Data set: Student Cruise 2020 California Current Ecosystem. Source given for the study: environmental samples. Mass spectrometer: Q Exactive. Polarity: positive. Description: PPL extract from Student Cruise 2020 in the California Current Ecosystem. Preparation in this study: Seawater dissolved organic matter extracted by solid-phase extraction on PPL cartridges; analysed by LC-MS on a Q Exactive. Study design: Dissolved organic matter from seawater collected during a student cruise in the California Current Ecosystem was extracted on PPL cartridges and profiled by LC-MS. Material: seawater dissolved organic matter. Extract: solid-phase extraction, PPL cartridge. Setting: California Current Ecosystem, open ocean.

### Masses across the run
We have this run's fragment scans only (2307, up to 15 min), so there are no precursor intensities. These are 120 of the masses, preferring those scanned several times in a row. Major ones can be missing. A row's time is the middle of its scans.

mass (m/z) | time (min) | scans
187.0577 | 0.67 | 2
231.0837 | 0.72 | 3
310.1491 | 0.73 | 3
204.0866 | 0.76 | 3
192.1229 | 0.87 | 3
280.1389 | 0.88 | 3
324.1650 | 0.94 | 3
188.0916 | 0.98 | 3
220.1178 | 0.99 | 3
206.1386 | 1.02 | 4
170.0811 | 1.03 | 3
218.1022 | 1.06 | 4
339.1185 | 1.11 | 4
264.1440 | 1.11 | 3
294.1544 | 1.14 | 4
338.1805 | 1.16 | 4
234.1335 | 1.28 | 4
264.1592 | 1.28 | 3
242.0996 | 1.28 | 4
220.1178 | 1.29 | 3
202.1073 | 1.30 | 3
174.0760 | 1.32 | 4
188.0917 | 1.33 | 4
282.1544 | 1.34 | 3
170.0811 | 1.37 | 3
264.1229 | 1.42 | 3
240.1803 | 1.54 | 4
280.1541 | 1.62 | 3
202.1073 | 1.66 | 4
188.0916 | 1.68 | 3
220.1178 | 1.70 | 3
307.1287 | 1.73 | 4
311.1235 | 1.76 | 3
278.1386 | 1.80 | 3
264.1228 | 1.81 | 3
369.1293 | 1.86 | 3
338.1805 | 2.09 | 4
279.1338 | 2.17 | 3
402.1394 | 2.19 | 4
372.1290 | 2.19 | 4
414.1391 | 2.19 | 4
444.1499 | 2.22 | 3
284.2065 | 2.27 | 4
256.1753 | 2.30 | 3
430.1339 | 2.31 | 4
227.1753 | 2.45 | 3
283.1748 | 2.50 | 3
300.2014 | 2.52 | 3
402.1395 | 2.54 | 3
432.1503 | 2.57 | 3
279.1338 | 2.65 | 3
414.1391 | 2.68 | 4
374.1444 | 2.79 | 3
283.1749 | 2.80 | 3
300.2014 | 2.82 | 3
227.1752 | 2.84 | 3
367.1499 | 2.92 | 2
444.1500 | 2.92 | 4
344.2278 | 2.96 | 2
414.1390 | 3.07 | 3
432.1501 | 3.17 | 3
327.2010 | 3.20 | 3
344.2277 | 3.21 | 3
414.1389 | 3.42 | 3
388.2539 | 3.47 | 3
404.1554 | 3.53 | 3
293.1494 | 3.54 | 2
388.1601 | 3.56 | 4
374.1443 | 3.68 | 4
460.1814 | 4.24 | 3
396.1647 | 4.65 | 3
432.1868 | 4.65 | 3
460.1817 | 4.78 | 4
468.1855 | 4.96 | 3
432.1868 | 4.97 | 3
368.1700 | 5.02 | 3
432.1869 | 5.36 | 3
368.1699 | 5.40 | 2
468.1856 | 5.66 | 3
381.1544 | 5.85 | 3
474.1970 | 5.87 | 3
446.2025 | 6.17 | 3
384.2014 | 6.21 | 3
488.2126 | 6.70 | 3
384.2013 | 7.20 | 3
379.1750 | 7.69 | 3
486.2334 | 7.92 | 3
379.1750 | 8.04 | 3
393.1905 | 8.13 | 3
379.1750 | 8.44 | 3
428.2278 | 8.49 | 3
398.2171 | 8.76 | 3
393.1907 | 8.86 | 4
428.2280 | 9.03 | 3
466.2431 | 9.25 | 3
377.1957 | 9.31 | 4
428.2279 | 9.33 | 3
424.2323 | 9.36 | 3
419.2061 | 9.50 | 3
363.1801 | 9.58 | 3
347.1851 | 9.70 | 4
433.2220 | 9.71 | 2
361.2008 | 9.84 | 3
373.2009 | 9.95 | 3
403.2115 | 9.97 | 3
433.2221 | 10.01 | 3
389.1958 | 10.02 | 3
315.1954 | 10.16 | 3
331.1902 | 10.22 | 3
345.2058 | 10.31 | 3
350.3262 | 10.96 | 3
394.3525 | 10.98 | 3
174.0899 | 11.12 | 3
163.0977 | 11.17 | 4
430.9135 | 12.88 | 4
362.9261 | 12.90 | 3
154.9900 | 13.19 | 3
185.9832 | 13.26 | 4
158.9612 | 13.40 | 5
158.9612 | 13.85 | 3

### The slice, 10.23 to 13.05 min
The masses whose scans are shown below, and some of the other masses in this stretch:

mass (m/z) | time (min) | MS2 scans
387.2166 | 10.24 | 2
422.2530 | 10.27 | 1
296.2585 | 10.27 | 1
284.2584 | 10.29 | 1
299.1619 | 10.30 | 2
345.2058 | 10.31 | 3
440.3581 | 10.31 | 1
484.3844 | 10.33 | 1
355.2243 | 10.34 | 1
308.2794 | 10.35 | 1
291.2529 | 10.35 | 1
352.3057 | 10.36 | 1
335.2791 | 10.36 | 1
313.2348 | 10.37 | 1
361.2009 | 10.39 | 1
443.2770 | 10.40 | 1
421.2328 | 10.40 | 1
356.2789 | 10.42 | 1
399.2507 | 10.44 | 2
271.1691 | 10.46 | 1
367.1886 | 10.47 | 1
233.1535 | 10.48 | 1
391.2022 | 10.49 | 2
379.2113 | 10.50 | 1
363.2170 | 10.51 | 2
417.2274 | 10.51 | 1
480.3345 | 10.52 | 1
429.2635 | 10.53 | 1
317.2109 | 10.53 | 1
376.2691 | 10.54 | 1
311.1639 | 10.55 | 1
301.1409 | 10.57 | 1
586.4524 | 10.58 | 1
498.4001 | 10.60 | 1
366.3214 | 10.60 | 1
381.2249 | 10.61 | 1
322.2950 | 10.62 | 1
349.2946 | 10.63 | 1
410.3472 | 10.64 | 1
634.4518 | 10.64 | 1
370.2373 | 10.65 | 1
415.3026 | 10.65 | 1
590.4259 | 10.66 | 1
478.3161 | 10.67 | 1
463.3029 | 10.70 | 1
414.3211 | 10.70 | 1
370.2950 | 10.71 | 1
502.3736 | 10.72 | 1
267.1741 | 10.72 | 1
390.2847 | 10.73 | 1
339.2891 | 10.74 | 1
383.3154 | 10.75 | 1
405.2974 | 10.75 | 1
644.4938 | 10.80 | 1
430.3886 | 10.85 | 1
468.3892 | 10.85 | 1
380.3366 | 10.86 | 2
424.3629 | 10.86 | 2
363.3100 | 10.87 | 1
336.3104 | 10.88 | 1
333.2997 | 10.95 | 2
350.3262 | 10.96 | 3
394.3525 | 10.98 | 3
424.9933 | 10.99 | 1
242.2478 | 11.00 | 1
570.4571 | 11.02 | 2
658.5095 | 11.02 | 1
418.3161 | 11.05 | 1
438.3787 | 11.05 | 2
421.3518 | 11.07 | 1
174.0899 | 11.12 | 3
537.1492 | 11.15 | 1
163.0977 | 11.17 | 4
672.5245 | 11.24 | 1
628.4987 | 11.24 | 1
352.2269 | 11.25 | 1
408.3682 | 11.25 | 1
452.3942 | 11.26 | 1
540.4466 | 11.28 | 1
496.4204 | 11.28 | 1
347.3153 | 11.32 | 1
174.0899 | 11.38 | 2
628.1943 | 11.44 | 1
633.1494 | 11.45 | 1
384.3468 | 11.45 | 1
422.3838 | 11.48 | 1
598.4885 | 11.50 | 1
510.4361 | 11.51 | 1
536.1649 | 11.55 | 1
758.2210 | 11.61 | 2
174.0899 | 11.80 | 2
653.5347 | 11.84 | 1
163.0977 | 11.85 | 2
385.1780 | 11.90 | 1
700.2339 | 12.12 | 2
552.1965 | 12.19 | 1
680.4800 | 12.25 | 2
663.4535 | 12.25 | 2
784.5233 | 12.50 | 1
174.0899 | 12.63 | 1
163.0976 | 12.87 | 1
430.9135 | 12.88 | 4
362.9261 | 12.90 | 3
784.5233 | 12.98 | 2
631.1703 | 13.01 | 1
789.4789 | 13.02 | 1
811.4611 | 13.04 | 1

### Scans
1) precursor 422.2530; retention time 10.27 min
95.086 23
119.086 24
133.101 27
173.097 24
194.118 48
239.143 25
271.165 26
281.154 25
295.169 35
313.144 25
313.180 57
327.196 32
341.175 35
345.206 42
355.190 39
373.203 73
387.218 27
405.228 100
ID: The ion is C23H36NO6+. (p = 1.00).
Peaks:
95.086: C7H11+
119.086: C9H11+
133.101: C10H13+
173.097: C12H13O+
194.118: C11H16NO2+
295.169: C20H23O2+
313.180: C20H25O3+
327.196: C21H27O3+
341.175: C21H25O4+
345.206: C21H29O4+
373.203: C22H29O5+
387.218: C23H31O5+
405.228: C23H33O6+

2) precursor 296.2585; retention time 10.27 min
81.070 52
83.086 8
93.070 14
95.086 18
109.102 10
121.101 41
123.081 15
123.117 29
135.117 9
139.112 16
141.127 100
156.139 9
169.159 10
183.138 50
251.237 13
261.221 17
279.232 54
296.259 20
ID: The ion is C18H34NO2+. (p = 1.00).
Peaks:
81.070: C6H9+
83.086: C6H11+
93.070: C7H9+
95.086: C7H11+
109.102: C8H13+
121.101: C9H13+
123.081: C8H11O+
123.117: C9H15+
135.117: C10H15+
139.112: C9H15O+
141.127: C9H17O+
156.139: C9H18NO+
169.159: C11H21O+
183.138: C11H19O2+
251.237: C17H31O+
261.221: C18H29O+
279.232: C18H31O2+
296.259: C18H34NO2+ (precursor)

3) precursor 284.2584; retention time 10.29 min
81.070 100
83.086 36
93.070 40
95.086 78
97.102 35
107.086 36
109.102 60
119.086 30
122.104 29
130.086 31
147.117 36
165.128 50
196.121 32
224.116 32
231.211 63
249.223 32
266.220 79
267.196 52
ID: The ion is C17H34NO2+. (p = 0.99).
Peaks:
81.070: C6H9+
83.086: C6H11+
93.070: C7H9+
95.086: C7H11+
97.102: C7H13+
107.086: C8H11+
109.102: C8H13+
119.086: C9H11+
130.086: C6H12NO2+
147.117: C11H15+
231.211: C17H27+
249.223: C17H29O+

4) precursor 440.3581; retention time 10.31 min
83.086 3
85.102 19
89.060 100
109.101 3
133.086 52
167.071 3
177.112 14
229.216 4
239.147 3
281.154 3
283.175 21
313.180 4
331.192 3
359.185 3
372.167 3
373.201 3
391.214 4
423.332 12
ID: Ion C22H50NO7+, likely [M+NH4]+ of C22H46O7; structure open. (p = 0.97).
Chance of each structure for C22H46O7 [M+NH4]+:
44% CCCCCCCCCCOCCOCCOCCOCCOCCOCCO
5% CC(C)CCCCCCCOCCOCCOCCOCCOCCOCCO
51% other
Peaks:
85.102: C6H13+
89.060: C4H9O2+
133.086: C6H13O3+
177.112: C8H17O4+
423.332: C22H47O7+

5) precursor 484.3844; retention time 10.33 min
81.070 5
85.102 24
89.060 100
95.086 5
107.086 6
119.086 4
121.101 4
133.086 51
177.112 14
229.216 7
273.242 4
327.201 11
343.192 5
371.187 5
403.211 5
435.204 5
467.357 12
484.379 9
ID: Ion C24H54NO8+, likely [M+NH4]+ of C24H50O8; structure open. (p = 0.98). Likely class: Organooxygen compounds.
Chance of each structure for C24H50O8 [M+NH4]+:
50% CCCCCCCCCCOCCOCCOCCOCCOCCOCCOCCO
50% other
Peaks:
81.070: C6H9+
85.102: C6H13+
89.060: C4H9O2+
95.086: C7H11+
107.086: C8H11+
119.086: C9H11+
121.101: C9H13+
133.086: C6H13O3+
177.112: C8H17O4+
229.216: C14H29O2+

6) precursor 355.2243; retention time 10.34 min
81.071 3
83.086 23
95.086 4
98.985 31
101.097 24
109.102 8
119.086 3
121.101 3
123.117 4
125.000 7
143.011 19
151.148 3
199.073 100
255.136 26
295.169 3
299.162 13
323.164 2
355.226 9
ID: Ion C16H36O6P+, likely [M+H]+ of C16H35O6P; structure open. (p = 0.98).
Chance of each structure for C16H35O6P [M+H]+:
22% CCCCOCCOP(=O)(OCCCC)OCCOCCCC (in silico)
78% other
Peaks:
83.086: C6H11+
95.086: C7H11+
98.985: H4O4P+
101.097: C6H13O+
109.102: C8H13+
125.000: C2H6O4P+
143.011: C2H8O5P+
199.073: C6H16O5P+
255.136: C10H24O5P+
355.226: C16H36O6P+ (precursor)

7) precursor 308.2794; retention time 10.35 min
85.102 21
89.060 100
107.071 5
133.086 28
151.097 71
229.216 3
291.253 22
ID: Tentatively 2-[2-(2-decoxyethoxy)ethoxy]ethanol, CCCCCCCCCCOCCOCCOCCO or a related isomer (C16H34O4, [M+NH4]+). (p = 0.56). Likely class: Organooxygen compounds.
Peaks:
85.102: C6H13+
107.071: C4H11O3+
151.097: C6H15O4+

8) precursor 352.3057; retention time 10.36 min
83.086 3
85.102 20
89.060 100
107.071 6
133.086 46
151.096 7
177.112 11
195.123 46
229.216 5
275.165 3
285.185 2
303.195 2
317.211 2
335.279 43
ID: Ion C18H42NO5+, likely [M+NH4]+ of C18H38O5; structure open. (p = 0.98).
Chance of each structure for C18H38O5 [M+NH4]+:
37% 2-[2-[2-(2-decoxyethoxy)ethoxy]ethoxy]ethanol, CCCCCCCCCCOCCOCCOCCOCCO
5% 2-[2-[2-[2-(8-methylnonoxy)ethoxy]ethoxy]ethoxy]ethanol, CC(C)CCCCCCCOCCOCCOCCOCCO
58% other
Peaks:
85.102: C6H13+
107.071: C4H11O3+
151.096: C6H15O4+
195.123: C8H19O5+
335.279: C18H39O5+

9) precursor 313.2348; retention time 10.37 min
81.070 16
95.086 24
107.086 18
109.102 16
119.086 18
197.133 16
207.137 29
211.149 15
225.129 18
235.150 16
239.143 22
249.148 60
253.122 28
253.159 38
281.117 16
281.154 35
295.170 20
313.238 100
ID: Comes out with scan 7, and together they fit one molecule, C16H34O4, as [M+NH4]+ there and [M+Na]+ here. Without that clue: By mass alone: 109.102 C8H13+, 107.086 C8H11+, 95.086 C7H11+, 81.070 C6H9+.

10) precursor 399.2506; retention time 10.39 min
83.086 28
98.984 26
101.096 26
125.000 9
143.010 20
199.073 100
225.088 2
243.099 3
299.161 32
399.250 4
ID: [M+H]+ of C18H39O7P, probably Tri(butoxyethyl)phosphate, CCCCOCCOP(=O)(OCCOCCCC)OCCOCCCC. (p = 0.90). Likely class: Organic phosphoric acids and derivatives.
Chance of each structure for C18H39O7P [M+H]+:
90% Tri(butoxyethyl)phosphate, CCCCOCCOP(=O)(OCCOCCCC)OCCOCCCC
10% other
Peaks:
83.086: C6H11+
98.984: H4O4P+
101.096: C6H13O+ from *CCOCCCC
125.000: C2H6O4P+
143.010: C2H8O5P+
199.073: C6H16O5P+
399.250: C18H40O7P+ (precursor)

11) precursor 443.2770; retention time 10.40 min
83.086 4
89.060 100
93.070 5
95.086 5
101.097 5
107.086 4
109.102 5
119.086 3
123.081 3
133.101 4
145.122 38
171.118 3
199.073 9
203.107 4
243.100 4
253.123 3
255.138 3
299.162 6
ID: Ion C20H44O8P+, likely [M+H]+ of C20H43O8P; structure open. (p = 0.91). Likely class: Organic phosphoric acids and derivatives.
Chance of each structure for C20H43O8P [M+H]+:
9% CCCCOCCOCCOP(=O)(OCCOCCCC)OCCOCCCC (in silico)
8% CCCCOCCOCCOP(=O)(OCCCC)OCCOCCOCCCC (in silico)
83% other
Peaks:
89.060: C4H9O2+
93.070: C7H9+
95.086: C7H11+
101.097: C6H13O+
109.102: C8H13+
133.101: C10H13+
145.122: C8H17O2+
199.073: C6H16O5P+
243.100: C8H20O6P+
299.162: C12H28O6P+

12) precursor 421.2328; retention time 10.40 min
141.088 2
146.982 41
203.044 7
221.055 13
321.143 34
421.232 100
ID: Comes out with scan 10, and the two masses fit one molecule, C18H39O7P, as [M+H]+ there and [M+Na]+ here. So this ion is probably C18H39NaO7P+.
Chance of each structure for C18H39O7P [M+Na]+:
17% Tri(butoxyethyl)phosphate, CCCCOCCOP(=O)(OCCOCCCC)OCCOCCCC
83% other
Peaks:
141.088: C6H14NaO2+
146.982: C2H5NaO4P+
203.044: C6H13NaO4P+
221.055: C6H15NaO5P+
421.232: C18H39NaO7P+ (precursor)

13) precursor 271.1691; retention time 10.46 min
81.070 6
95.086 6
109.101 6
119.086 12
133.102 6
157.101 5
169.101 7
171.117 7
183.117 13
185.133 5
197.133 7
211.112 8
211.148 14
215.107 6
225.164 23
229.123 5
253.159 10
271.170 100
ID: The ion is C18H23O2+. (p = 1.00).
Peaks:
81.070: C6H9+
95.086: C7H11+
109.101: C8H13+
119.086: C9H11+
133.102: C10H13+
157.101: C12H13+
169.101: C13H13+
171.117: C13H15+
183.117: C14H15+
185.133: C14H17+
197.133: C15H17+
211.112: C15H15O+
211.148: C16H19+
215.107: C14H15O2+
225.164: C17H21+
229.123: C15H17O2+
253.159: C18H21O+
271.170: C18H23O2+ (precursor)

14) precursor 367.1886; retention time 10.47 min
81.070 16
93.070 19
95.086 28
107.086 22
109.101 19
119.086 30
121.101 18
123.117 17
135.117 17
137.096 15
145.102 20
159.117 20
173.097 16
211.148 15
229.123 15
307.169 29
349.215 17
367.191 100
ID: The ion is C21H28NaO4+. Another ion of the same compound would help confirm this. (p = 0.93).
Peaks:
81.070: C6H9+
93.070: C7H9+
95.086: C7H11+
107.086: C8H11+
109.101: C8H13+
119.086: C9H11+
121.101: C9H13+
123.117: C9H15+
135.117: C10H15+
137.096: C9H13O+
145.102: C11H13+
159.117: C12H15+
173.097: C12H13O+
229.123: C15H17O2+
307.169: C19H24NaO2+
367.191: C21H28NaO4+ (precursor)

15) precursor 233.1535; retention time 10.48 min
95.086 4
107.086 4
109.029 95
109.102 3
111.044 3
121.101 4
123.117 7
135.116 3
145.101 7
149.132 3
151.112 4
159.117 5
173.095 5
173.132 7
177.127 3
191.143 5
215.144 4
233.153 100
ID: The ion is C15H21O2+. (p = 1.00).
Peaks:
95.086: C7H11+
107.086: C8H11+
109.029: C6H5O2+
121.101: C9H13+
123.117: C9H15+
145.101: C11H13+
151.112: C10H15O+
159.117: C12H15+
173.132: C13H17+
191.143: C13H19O+
233.153: C15H21O2+ (precursor)

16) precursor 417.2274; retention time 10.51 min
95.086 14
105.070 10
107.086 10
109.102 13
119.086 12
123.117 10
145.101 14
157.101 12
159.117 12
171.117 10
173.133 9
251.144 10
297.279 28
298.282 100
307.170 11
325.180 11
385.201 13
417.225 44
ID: Ion formula probably C24H33O6+.

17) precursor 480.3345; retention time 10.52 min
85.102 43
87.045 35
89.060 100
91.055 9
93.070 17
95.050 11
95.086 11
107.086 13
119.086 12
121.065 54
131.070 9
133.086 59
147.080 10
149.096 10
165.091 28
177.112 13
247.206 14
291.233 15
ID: By mass alone: 149.096 C10H13O+, 147.080 C10H11O+, 133.086 C6H13O3+, 121.065 C8H9O+, 119.086 C9H11+, 107.086 C8H11+, 95.086 C7H11+, 95.050 C6H7O+, 93.070 C7H9+, 91.055 C7H7+, 89.060 C4H9O2+, 87.045 C4H7O2+, 85.102 C6H13+. Often a marker: 133.086 (polyethylene glycol unit), 89.060 (polyethylene glycol unit); isomers are possible. Formula candidates: C24H50NO6S+, score 0.44.

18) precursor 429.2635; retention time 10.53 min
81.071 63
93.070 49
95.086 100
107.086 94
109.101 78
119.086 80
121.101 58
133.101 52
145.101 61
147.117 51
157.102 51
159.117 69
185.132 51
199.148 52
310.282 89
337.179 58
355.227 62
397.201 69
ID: The ion is C26H37O5+. (p = 0.99).
Peaks:
81.071: C6H9+
93.070: C7H9+
95.086: C7H11+
107.086: C8H11+
109.101: C8H13+
119.086: C9H11+
121.101: C9H13+
133.101: C10H13+
145.101: C11H13+
147.117: C11H15+
157.102: C12H13+
159.117: C12H15+
185.132: C14H17+
199.148: C15H19+
355.227: C23H31O3+

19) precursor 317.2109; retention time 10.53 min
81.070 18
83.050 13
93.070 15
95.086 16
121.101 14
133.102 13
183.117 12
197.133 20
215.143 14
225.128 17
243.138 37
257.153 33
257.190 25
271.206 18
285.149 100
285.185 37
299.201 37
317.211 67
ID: The ion is C20H29O3+. (p = 1.00).
Peaks:
81.070: C6H9+
83.050: C5H7O+
93.070: C7H9+
95.086: C7H11+
121.101: C9H13+
133.102: C10H13+
183.117: C14H15+
197.133: C15H17+
215.143: C15H19O+
243.138: C16H19O2+
257.153: C17H21O2+
257.190: C18H25O+
271.206: C19H27O+
285.185: C19H25O2+
299.201: C20H27O2+
317.211: C20H29O3+ (precursor)

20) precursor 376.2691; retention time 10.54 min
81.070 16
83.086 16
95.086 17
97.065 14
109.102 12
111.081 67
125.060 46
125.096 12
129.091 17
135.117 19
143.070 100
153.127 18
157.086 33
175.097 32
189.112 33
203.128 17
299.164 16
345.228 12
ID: Ion C19H38NO6+, likely [M+NH4]+ of C19H34O6; structure open. (p = 0.97). Likely class: Fatty Acyls.
Peaks:
81.070: C6H9+
83.086: C6H11+
95.086: C7H11+
97.065: C6H9O+
109.102: C8H13+
111.081: C7H11O+
125.060: C7H9O2+
125.096: C8H13O+
129.091: C7H13O2+
135.117: C10H15+
143.070: C7H11O3+
153.127: C10H17O+
157.086: C8H13O3+
175.097: C8H15O4+
189.112: C9H17O4+
203.128: C10H19O4+
345.228: C18H33O6+

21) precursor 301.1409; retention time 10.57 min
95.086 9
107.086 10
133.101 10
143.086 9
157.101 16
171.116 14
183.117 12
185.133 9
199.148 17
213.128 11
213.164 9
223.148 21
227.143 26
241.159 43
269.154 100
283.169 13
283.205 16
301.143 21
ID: Ion C16H22NaO4+, likely [M+Na]+ of C16H22O4; structure open.

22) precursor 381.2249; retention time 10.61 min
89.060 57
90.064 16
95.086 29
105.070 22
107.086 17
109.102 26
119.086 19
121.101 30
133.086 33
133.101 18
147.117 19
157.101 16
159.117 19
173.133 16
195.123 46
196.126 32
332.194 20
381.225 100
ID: Appears at about the same time as scan 20, and together they fit one molecule, C19H34O6, as [M+NH4]+ there and [M+Na]+ here. That would make the ion C19H34NaO6+.
Peaks:
89.060: C4H9O2+
95.086: C7H11+
105.070: C8H9+
107.086: C8H11+
109.102: C8H13+
119.086: C9H11+
121.101: C9H13+
133.086: C6H13O3+
133.101: C10H13+
147.117: C11H15+
157.101: C12H13+
159.117: C12H15+
173.133: C13H17+
195.123: C8H19O5+
381.225: C19H34NaO6+ (precursor)

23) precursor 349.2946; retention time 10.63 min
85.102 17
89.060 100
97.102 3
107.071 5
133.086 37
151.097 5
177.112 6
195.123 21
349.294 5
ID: Ion C19H41O5+, likely [M+H]+ of C19H40O5; structure open. (p = 0.99). Likely class: Organooxygen compounds.
Chance of each structure for C19H40O5 [M+H]+:
43% 2-[2-[2-(2-undecoxyethoxy)ethoxy]ethoxy]ethanol, CCCCCCCCCCCOCCOCCOCCOCCO
6% 2-[2-[2-[2-(3-methyldecoxy)ethoxy]ethoxy]ethoxy]ethanol, CCCCCCCC(C)CCOCCOCCOCCOCCO
5% 2-[2-[2-[2-(2-methyldecoxy)ethoxy]ethoxy]ethoxy]ethanol, CCCCCCCCC(C)COCCOCCOCCOCCO
4% 2-[2-[2-[2-(9-methyldecoxy)ethoxy]ethoxy]ethoxy]ethanol, CC(C)CCCCCCCCOCCOCCOCCOCCO
3% 2-[2-[2-[2-(4-methyldecoxy)ethoxy]ethoxy]ethoxy]ethanol, CCCCCCC(C)CCCOCCOCCOCCOCCO
39% other
Peaks:
85.102: C6H13+
107.071: C4H11O3+
151.097: C6H15O4+
195.123: C8H19O5+
349.294: C19H41O5+ (precursor)

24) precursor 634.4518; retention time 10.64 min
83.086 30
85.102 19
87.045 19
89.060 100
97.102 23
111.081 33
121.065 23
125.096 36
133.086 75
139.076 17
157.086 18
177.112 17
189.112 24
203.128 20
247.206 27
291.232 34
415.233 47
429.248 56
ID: [M+NH4]+ of C33H60O10: Nonoxynol-9, CCCCCCCCCc1ccc(OCCOCCOCCOCCOCCOCCOCCOCCOCCO)cc1, or an isomer much like it. (p = 0.92).
Peaks:
83.086: C6H11+
85.102: C6H13+
87.045: C4H7O2+
89.060: C4H9O2+
97.102: C7H13+
111.081: C7H11O+
121.065: C8H9O+
125.096: C8H13O+
133.086: C6H13O3+
139.076: C8H11O2+
157.086: C8H13O3+
177.112: C8H17O4+
189.112: C9H17O4+
203.128: C10H19O4+
247.206: C17H27O+

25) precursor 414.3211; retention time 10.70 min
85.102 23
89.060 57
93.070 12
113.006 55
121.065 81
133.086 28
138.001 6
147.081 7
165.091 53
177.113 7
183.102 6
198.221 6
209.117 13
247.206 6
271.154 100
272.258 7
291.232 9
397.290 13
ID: Ion C23H44NO5+, likely [M+NH4]+ of C23H40O5; structure open. (p = 0.99).
Peaks:
85.102: C6H13+
93.070: C7H9+
121.065: C8H9O+
147.081: C10H11O+
165.091: C10H13O2+
183.102: C10H15O3+
198.221: C13H28N+
271.154: C14H23O5+

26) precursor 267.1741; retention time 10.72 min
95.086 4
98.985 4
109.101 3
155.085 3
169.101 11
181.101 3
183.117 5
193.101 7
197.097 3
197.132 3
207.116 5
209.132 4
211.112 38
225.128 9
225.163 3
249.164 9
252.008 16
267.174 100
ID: The ion is C19H23O+. (p = 1.00).
Peaks:
95.086: C7H11+
109.101: C8H13+
169.101: C13H13+
181.101: C14H13+
183.117: C14H15+
193.101: C15H13+
197.097: C14H13O+
207.116: C16H15+
209.132: C16H17+
211.112: C15H15O+
225.128: C16H17O+
249.164: C19H21+
267.174: C19H23O+ (precursor)

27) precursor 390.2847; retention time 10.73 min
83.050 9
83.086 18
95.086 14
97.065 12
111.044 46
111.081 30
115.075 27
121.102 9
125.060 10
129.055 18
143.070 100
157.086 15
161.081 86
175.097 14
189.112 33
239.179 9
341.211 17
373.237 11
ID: Ion C20H40NO6+, likely [M+NH4]+ of C20H36O6; structure open. (p = 0.94).
Peaks:
83.050: C5H7O+
83.086: C6H11+
95.086: C7H11+
97.065: C6H9O+
111.044: C6H7O2+
111.081: C7H11O+
115.075: C6H11O2+
121.102: C9H13+
125.060: C7H9O2+
129.055: C6H9O3+
143.070: C7H11O3+
157.086: C8H13O3+
161.081: C7H13O4+
175.097: C8H15O4+
189.112: C9H17O4+

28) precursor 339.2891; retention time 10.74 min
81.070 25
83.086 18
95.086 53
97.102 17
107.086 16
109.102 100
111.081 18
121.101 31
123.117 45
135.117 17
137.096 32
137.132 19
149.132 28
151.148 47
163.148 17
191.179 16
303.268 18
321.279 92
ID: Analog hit: FA 18:2 | [M+H]+ | delta +58.0419 | +C3H6O. Formula C21H38O3, [M+H]+. The scaffold is a hypothesis.
Peaks:
81.070: C6H9+
83.086: C6H11+
95.086: C7H11+
97.102: C7H13+
107.086: C8H11+
109.102: C8H13+
111.081: C7H11O+
121.101: C9H13+
123.117: C9H15+
135.117: C10H15+
137.096: C9H13O+
137.132: C10H17+
149.132: C11H17+
151.148: C11H19+
163.148: C12H19+
321.279: C21H37O2+

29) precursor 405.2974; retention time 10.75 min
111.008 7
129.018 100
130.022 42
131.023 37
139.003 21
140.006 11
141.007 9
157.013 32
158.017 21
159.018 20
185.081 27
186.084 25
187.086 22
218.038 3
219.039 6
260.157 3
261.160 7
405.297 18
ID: The ion is C23H42NaO4+. Another ion of the same compound would help confirm this. Some main peaks are unassigned, so the spectrum may be mixed.

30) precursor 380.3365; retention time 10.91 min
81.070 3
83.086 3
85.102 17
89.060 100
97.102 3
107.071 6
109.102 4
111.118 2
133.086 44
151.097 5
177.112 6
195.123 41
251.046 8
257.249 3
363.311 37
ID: Likely 3,6,9,12-Tetraoxatetracosan-1-ol, CCCCCCCCCCCCOCCOCCOCCOCCO or a close isomer (C20H42O5, [M+NH4]+). (p = 0.82).
Peaks:
85.102: C6H13+
107.071: C4H11O3+
109.102: C8H13+
151.097: C6H15O4+
195.123: C8H19O5+
363.311: C20H43O5+

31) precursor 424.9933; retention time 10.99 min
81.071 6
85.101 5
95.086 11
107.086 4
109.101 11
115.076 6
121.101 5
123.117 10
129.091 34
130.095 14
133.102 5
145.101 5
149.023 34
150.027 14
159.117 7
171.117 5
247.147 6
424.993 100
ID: By mass alone: 171.117 C13H15+, 159.117 C12H15+, 149.023 C8H5O3+, 145.101 C11H13+, 133.102 C10H13+, 129.091 C7H13O2+, 123.117 C9H15+, 121.101 C9H13+, 115.076 C6H11O2+, 109.101 C8H13+, 107.086 C8H11+, 95.086 C7H11+, 85.101 C6H13+, 81.071 C6H9+. Often a marker: 149.023 (phthalate); isomers are possible.

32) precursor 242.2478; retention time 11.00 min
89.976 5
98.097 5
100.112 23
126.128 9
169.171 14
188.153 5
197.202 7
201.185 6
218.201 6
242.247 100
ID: Ion formula probably C15H32NO+.

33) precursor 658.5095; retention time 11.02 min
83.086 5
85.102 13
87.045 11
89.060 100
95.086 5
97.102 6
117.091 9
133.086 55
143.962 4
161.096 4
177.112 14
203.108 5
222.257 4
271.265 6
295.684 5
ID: Tentatively C13-Alcohol-10-ethoxylate, CCCCCCCCCCCCCOCCOCCOCCOCCOCCOCCOCCOCCOCCOCCO or a related isomer (C33H68O11, [M+NH4]+). (p = 0.52).
Chance of each structure for C33H68O11 [M+NH4]+:
41% C13-Alcohol-10-ethoxylate, CCCCCCCCCCCCCOCCOCCOCCOCCOCCOCCOCCOCCOCCOCCO
5% CC(C)CCCCCCCCCCOCCOCCOCCOCCOCCOCCOCCOCCOCCOCCO
54% other
Peaks:
83.086: C6H11+
85.102: C6H13+
87.045: C4H7O2+
89.060: C4H9O2+
95.086: C7H11+
97.102: C7H13+
117.091: C6H13O2+
133.086: C6H13O3+
161.096: C11H13O+
177.112: C8H17O4+
203.108: C13H15O2+
271.265: C17H35O2+

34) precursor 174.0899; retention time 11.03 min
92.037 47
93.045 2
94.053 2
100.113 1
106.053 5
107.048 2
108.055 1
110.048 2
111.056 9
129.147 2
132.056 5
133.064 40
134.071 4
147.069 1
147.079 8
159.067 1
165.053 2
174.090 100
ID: Neutral losses: HCN to 147.079. By mass alone: 134.071 C7H8N3+, 132.056 C7H6N3+.

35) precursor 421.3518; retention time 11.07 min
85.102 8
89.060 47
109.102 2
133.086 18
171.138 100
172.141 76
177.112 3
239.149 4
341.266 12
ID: Ion C23H49O6+, likely [M+H]+ of C23H48O6; structure open. (p = 0.75).
Chance of each structure for C23H48O6 [M+H]+:
26% 2-[2-[2-[2-(2-tridecoxyethoxy)ethoxy]ethoxy]ethoxy]ethanol, CCCCCCCCCCCCCOCCOCCOCCOCCOCCO
74% other
Peaks:
85.102: C6H13+
171.138: C10H19O2+

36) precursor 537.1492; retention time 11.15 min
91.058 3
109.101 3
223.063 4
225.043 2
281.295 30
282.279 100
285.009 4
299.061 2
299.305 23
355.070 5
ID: Likely siloxane background ion. A better scan would help confirm this. (p = 0.93)

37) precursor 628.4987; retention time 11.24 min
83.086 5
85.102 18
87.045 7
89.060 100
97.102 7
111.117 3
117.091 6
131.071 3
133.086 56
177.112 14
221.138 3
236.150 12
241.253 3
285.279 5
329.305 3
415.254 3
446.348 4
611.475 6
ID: Tentatively CCCCCCCCCCCCCCOCCOCCOCCOCCOCCOCCOCCOCCOCCO or a related isomer (C32H66O10, [M+NH4]+). (p = 0.62). Likely class: Organooxygen compounds.
Peaks:
83.086: C6H11+
85.102: C6H13+
87.045: C4H7O2+
89.060: C4H9O2+
97.102: C7H13+
117.091: C6H13O2+
133.086: C6H13O3+
177.112: C8H17O4+
236.150: C10H22NO5+
285.279: C18H37O2+
611.475: C32H67O10+

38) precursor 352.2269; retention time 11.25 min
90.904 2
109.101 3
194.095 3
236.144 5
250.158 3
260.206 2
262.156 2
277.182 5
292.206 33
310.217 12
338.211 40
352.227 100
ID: Ion C23H30NO2+, likely [M+H]+ of C23H29NO2; structure open. (p = 0.78).
Peaks:
109.101: C8H13+
236.144: C17H18N+
292.206: C21H26N+
310.217: C21H28NO+
338.211: C22H28NO2+
352.227: C23H30NO2+ (precursor)

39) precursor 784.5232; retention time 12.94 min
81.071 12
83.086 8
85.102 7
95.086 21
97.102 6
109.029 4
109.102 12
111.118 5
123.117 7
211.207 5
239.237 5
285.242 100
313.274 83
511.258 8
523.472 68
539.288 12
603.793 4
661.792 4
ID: Lipid: SQDG 14:0_16:0 (C39H74O12S, [M+NH4]+).
Peaks:
81.071: C6H9+
83.086: C6H11+
85.102: C6H13+
95.086: C7H11+
97.102: C7H13+
109.029: C6H5O2+
109.102: C8H13+
111.118: C8H15+
123.117: C9H15+
211.207: C14H27O+
239.237: C16H31O+
285.242: C17H33O3+
313.274: C19H37O3+
511.258: C23H43O10S+
523.472: C33H63O4+

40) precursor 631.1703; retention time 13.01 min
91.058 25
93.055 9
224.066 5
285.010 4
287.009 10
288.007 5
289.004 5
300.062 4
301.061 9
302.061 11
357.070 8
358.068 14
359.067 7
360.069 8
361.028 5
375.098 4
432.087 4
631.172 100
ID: By mass alone: 93.055 C3H9O3+.

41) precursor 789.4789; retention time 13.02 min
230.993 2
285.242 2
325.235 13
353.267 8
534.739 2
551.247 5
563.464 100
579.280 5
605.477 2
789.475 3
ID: Comes out with scan 39, and together they fit one molecule, C39H74O12S, as [M+NH4]+ there and [M+Na]+ here. Tentatively the lipid SQDG 30:0 (C39H74O12S, [M+Na]+). (p = 0.53).
Peaks:
325.235: C17H34NaO4+
353.267: C19H38NaO4+
789.475: C39H74NaO12S+ (precursor)

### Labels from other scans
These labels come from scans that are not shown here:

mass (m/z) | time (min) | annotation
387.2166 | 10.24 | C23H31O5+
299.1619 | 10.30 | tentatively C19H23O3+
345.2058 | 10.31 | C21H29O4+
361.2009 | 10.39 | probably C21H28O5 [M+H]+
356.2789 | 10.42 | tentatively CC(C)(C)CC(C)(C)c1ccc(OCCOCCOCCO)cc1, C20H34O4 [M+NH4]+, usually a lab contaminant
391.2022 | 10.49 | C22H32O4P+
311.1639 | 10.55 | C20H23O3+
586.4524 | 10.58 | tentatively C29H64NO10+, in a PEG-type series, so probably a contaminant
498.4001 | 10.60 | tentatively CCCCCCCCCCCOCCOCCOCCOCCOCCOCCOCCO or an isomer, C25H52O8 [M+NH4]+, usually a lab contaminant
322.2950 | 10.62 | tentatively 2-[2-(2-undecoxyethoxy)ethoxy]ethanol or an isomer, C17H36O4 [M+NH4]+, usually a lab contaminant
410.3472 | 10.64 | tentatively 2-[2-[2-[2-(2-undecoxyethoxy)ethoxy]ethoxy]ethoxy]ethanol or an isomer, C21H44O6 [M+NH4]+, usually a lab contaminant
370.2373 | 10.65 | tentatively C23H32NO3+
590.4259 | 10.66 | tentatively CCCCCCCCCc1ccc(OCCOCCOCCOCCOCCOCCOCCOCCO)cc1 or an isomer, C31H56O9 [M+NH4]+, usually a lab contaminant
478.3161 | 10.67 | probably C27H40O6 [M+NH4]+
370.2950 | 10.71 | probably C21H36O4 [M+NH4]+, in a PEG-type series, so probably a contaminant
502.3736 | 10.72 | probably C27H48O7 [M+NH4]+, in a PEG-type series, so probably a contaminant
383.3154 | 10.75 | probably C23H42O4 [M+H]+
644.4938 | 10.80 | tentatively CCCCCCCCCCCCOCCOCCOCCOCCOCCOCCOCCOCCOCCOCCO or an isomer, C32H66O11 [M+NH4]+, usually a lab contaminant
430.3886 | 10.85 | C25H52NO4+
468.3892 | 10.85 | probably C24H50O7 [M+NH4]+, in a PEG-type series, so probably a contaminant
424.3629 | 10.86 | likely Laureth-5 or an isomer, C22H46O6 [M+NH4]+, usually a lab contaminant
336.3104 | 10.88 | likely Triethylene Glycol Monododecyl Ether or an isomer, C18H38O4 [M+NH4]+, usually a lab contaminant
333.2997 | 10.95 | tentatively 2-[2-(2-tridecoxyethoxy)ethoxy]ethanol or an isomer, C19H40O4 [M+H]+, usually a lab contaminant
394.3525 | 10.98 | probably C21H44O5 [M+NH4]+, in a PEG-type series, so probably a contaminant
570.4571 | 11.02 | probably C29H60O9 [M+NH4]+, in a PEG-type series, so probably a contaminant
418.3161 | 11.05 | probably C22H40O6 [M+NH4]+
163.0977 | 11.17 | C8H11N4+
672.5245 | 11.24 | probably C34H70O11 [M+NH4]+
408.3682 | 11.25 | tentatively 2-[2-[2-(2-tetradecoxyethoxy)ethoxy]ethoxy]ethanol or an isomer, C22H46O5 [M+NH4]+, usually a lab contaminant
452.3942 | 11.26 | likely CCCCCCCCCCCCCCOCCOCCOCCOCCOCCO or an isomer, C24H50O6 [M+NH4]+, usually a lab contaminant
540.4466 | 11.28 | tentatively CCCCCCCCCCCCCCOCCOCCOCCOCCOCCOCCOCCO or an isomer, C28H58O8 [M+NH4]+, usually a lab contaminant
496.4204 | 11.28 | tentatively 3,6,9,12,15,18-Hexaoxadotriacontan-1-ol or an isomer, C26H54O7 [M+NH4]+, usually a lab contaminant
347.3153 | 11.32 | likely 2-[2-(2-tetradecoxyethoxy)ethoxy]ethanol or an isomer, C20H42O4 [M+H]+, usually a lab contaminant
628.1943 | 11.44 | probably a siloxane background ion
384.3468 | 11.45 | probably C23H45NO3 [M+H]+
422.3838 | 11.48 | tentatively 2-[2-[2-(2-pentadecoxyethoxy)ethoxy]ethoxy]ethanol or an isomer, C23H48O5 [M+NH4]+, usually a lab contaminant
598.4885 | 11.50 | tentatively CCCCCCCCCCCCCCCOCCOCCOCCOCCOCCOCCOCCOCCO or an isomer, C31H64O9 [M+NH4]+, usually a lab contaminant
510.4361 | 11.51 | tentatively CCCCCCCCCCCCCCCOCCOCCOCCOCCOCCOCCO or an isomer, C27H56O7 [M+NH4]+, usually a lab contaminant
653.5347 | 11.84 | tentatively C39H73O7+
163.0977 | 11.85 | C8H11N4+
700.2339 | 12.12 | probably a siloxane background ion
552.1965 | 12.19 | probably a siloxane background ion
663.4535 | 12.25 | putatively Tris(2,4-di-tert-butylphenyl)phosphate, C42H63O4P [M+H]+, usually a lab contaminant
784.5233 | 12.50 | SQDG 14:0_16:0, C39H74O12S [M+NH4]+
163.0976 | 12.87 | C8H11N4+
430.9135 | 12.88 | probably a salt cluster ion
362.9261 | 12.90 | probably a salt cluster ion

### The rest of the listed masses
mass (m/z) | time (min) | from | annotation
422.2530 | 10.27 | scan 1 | C23H36NO6+
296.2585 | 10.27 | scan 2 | C18H34NO2+
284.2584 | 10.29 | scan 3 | C17H34NO2+
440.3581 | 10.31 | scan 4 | probably C22H46O7 [M+NH4]+, in a PEG-type series, so probably a contaminant
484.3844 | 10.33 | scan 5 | probably C24H50O8 [M+NH4]+, in a PEG-type series, so probably a contaminant
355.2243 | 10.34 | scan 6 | probably C16H35O6P [M+H]+
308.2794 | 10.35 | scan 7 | tentatively 2-[2-(2-decoxyethoxy)ethoxy]ethanol or an isomer, C16H34O4 [M+NH4]+, usually a lab contaminant
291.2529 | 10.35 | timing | probably [M+H]+ of the molecule that gives 308.2794 (tentatively 2-[2-(2-decoxyethoxy)ethoxy]ethanol or an isomer), usually a lab contaminant
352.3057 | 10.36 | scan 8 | probably C18H38O5 [M+NH4]+, in a PEG-type series, so probably a contaminant
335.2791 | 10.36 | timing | probably [M+H]+ of the molecule that gives 352.3057 (C18H38O5), in a PEG-type series, so probably a contaminant
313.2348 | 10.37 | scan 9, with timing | probably [M+Na]+ of the molecule that gives 308.2794 (tentatively 2-[2-(2-decoxyethoxy)ethoxy]ethanol or an isomer), usually a lab contaminant
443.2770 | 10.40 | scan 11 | probably C20H43O8P [M+H]+
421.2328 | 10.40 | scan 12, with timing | probably [M+Na]+ of the molecule that gives 399.2507 (likely Tri(butoxyethyl)phosphate), usually a lab contaminant
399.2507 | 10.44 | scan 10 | likely Tri(butoxyethyl)phosphate, C18H39O7P [M+H]+, usually a lab contaminant
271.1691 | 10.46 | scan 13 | C18H23O2+
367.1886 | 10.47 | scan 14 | probably C21H28NaO4+
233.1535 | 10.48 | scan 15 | C15H21O2+
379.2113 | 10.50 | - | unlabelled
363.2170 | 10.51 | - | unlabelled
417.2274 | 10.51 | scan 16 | tentatively C24H33O6+
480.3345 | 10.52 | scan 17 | unlabelled
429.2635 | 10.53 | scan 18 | C26H37O5+
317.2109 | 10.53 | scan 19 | C20H29O3+
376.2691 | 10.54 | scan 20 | probably C19H34O6 [M+NH4]+
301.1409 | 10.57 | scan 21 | probably C16H22O4 [M+Na]+
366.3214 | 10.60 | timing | probably [M+NH4]+ of the molecule that gives 349.2946 (C19H40O5)
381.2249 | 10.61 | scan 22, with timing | probably [M+Na]+ of the molecule that gives 376.2691 (C19H34O6)
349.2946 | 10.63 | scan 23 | probably C19H40O5 [M+H]+
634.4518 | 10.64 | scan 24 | Nonoxynol-9 or an isomer, C33H60O10 [M+NH4]+, usually a lab contaminant
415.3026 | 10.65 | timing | probably [M+Na]+ of the molecule that gives 410.3472 (C21H44O6), usually a lab contaminant
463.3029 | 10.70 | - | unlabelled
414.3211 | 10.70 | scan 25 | probably C23H40O5 [M+NH4]+, in a PEG-type series, so probably a contaminant
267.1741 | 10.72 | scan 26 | C19H23O+
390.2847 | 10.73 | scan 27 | probably C20H36O6 [M+NH4]+
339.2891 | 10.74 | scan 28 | probably C21H38O3 [M+H]+
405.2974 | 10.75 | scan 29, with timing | probably [M+Na]+ of the molecule that gives 383.3154 (C23H42O4)
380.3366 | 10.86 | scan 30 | likely 3,6,9,12-Tetraoxatetracosan-1-ol or an isomer, C20H42O5 [M+NH4]+, usually a lab contaminant
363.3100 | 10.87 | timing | probably [M+H]+ of the molecule that gives 380.3366 (likely 3,6,9,12-Tetraoxatetracosan-1-ol or an isomer), usually a lab contaminant
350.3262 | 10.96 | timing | probably [M+NH4]+ of the molecule that gives 333.2997 (tentatively 2-[2-(2-tridecoxyethoxy)ethoxy]ethanol or an isomer), usually a lab contaminant
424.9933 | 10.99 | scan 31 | unlabelled
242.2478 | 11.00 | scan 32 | tentatively C15H32NO+
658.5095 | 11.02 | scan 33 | tentatively C13-Alcohol-10-ethoxylate or an isomer, C33H68O11 [M+NH4]+, usually a lab contaminant
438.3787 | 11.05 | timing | probably [M+NH4]+ of the molecule that gives 421.3518 (C23H48O6)
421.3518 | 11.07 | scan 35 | probably C23H48O6 [M+H]+
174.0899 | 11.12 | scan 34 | unlabelled
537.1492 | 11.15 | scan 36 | probably a siloxane background ion
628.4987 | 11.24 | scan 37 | tentatively CCCCCCCCCCCCCCOCCOCCOCCOCCOCCOCCOCCOCCOCCO or an isomer, C32H66O10 [M+NH4]+, usually a lab contaminant
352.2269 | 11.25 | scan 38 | probably C23H29NO2 [M+H]+
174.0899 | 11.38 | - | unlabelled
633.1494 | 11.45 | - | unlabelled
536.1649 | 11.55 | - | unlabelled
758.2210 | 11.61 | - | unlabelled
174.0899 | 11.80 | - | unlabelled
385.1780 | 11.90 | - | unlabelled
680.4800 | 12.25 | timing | probably [M+NH4]+ of the molecule that gives 663.4535 (putatively Tris(2,4-di-tert-butylphenyl)phosphate), usually a lab contaminant
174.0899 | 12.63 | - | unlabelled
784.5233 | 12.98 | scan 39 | SQDG 14:0_16:0, C39H74O12S [M+NH4]+
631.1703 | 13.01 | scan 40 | unlabelled
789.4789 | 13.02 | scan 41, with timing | probably [M+Na]+ of the molecule that gives 784.5233 (SQDG 14:0_16:0)
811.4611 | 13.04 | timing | probably [M+2Na-H]+ of the molecule that gives 784.5233 (SQDG 14:0_16:0)

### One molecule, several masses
- At 10.35 min, 3 masses probably come from one molecule, tentatively 2-[2-(2-decoxyethoxy)ethoxy]ethanol or an isomer (C16H34O4), usually a lab contaminant: 308.2794 [M+NH4]+, 291.2529 [M+H]+ and 313.2348 [M+Na]+.
- At 10.36 min, 2 masses probably come from one molecule, C18H38O5, in a PEG-type series, so probably a contaminant: 352.3057 [M+NH4]+ and 335.2791 [M+H]+.
- At 10.44 min, 2 masses probably come from one molecule, likely Tri(butoxyethyl)phosphate (C18H39O7P), usually a lab contaminant: 399.2507 [M+H]+ and 421.2328 [M+Na]+.
- At 10.54 min, 2 masses probably come from one molecule, C19H34O6: 376.2691 [M+NH4]+ and 381.2249 [M+Na]+.
- At 10.63 min, 2 masses probably come from one molecule, C19H40O5: 349.2946 [M+H]+ and 366.3214 [M+NH4]+.
- At 10.64 min, 2 masses probably come from one molecule, tentatively 2-[2-[2-[2-(2-undecoxyethoxy)ethoxy]ethoxy]ethoxy]ethanol or an isomer (C21H44O6), usually a lab contaminant: 410.3472 [M+NH4]+ and 415.3026 [M+Na]+.
- At 10.75 min, 2 masses probably come from one molecule, C23H42O4: 383.3154 [M+H]+ and 405.2974 [M+Na]+.
- At 10.86 min, 2 masses probably come from one molecule, likely 3,6,9,12-Tetraoxatetracosan-1-ol or an isomer (C20H42O5), usually a lab contaminant: 380.3366 [M+NH4]+ and 363.3100 [M+H]+.
- At 10.95 min, 2 masses probably come from one molecule, tentatively 2-[2-(2-tridecoxyethoxy)ethoxy]ethanol or an isomer (C19H40O4), usually a lab contaminant: 333.2997 [M+H]+ and 350.3262 [M+NH4]+.
- At 11.07 min, 2 masses probably come from one molecule, C23H48O6: 421.3518 [M+H]+ and 438.3787 [M+NH4]+.
- At 12.25 min, 2 masses probably come from one molecule, putatively Tris(2,4-di-tert-butylphenyl)phosphate (C42H63O4P), usually a lab contaminant: 663.4535 [M+H]+ and 680.4800 [M+NH4]+.
- At 12.98 min, 3 masses probably come from one molecule, SQDG 14:0_16:0 (C39H74O12S): 784.5233 [M+NH4]+, 789.4789 [M+Na]+ and 811.4611 [M+2Na-H]+.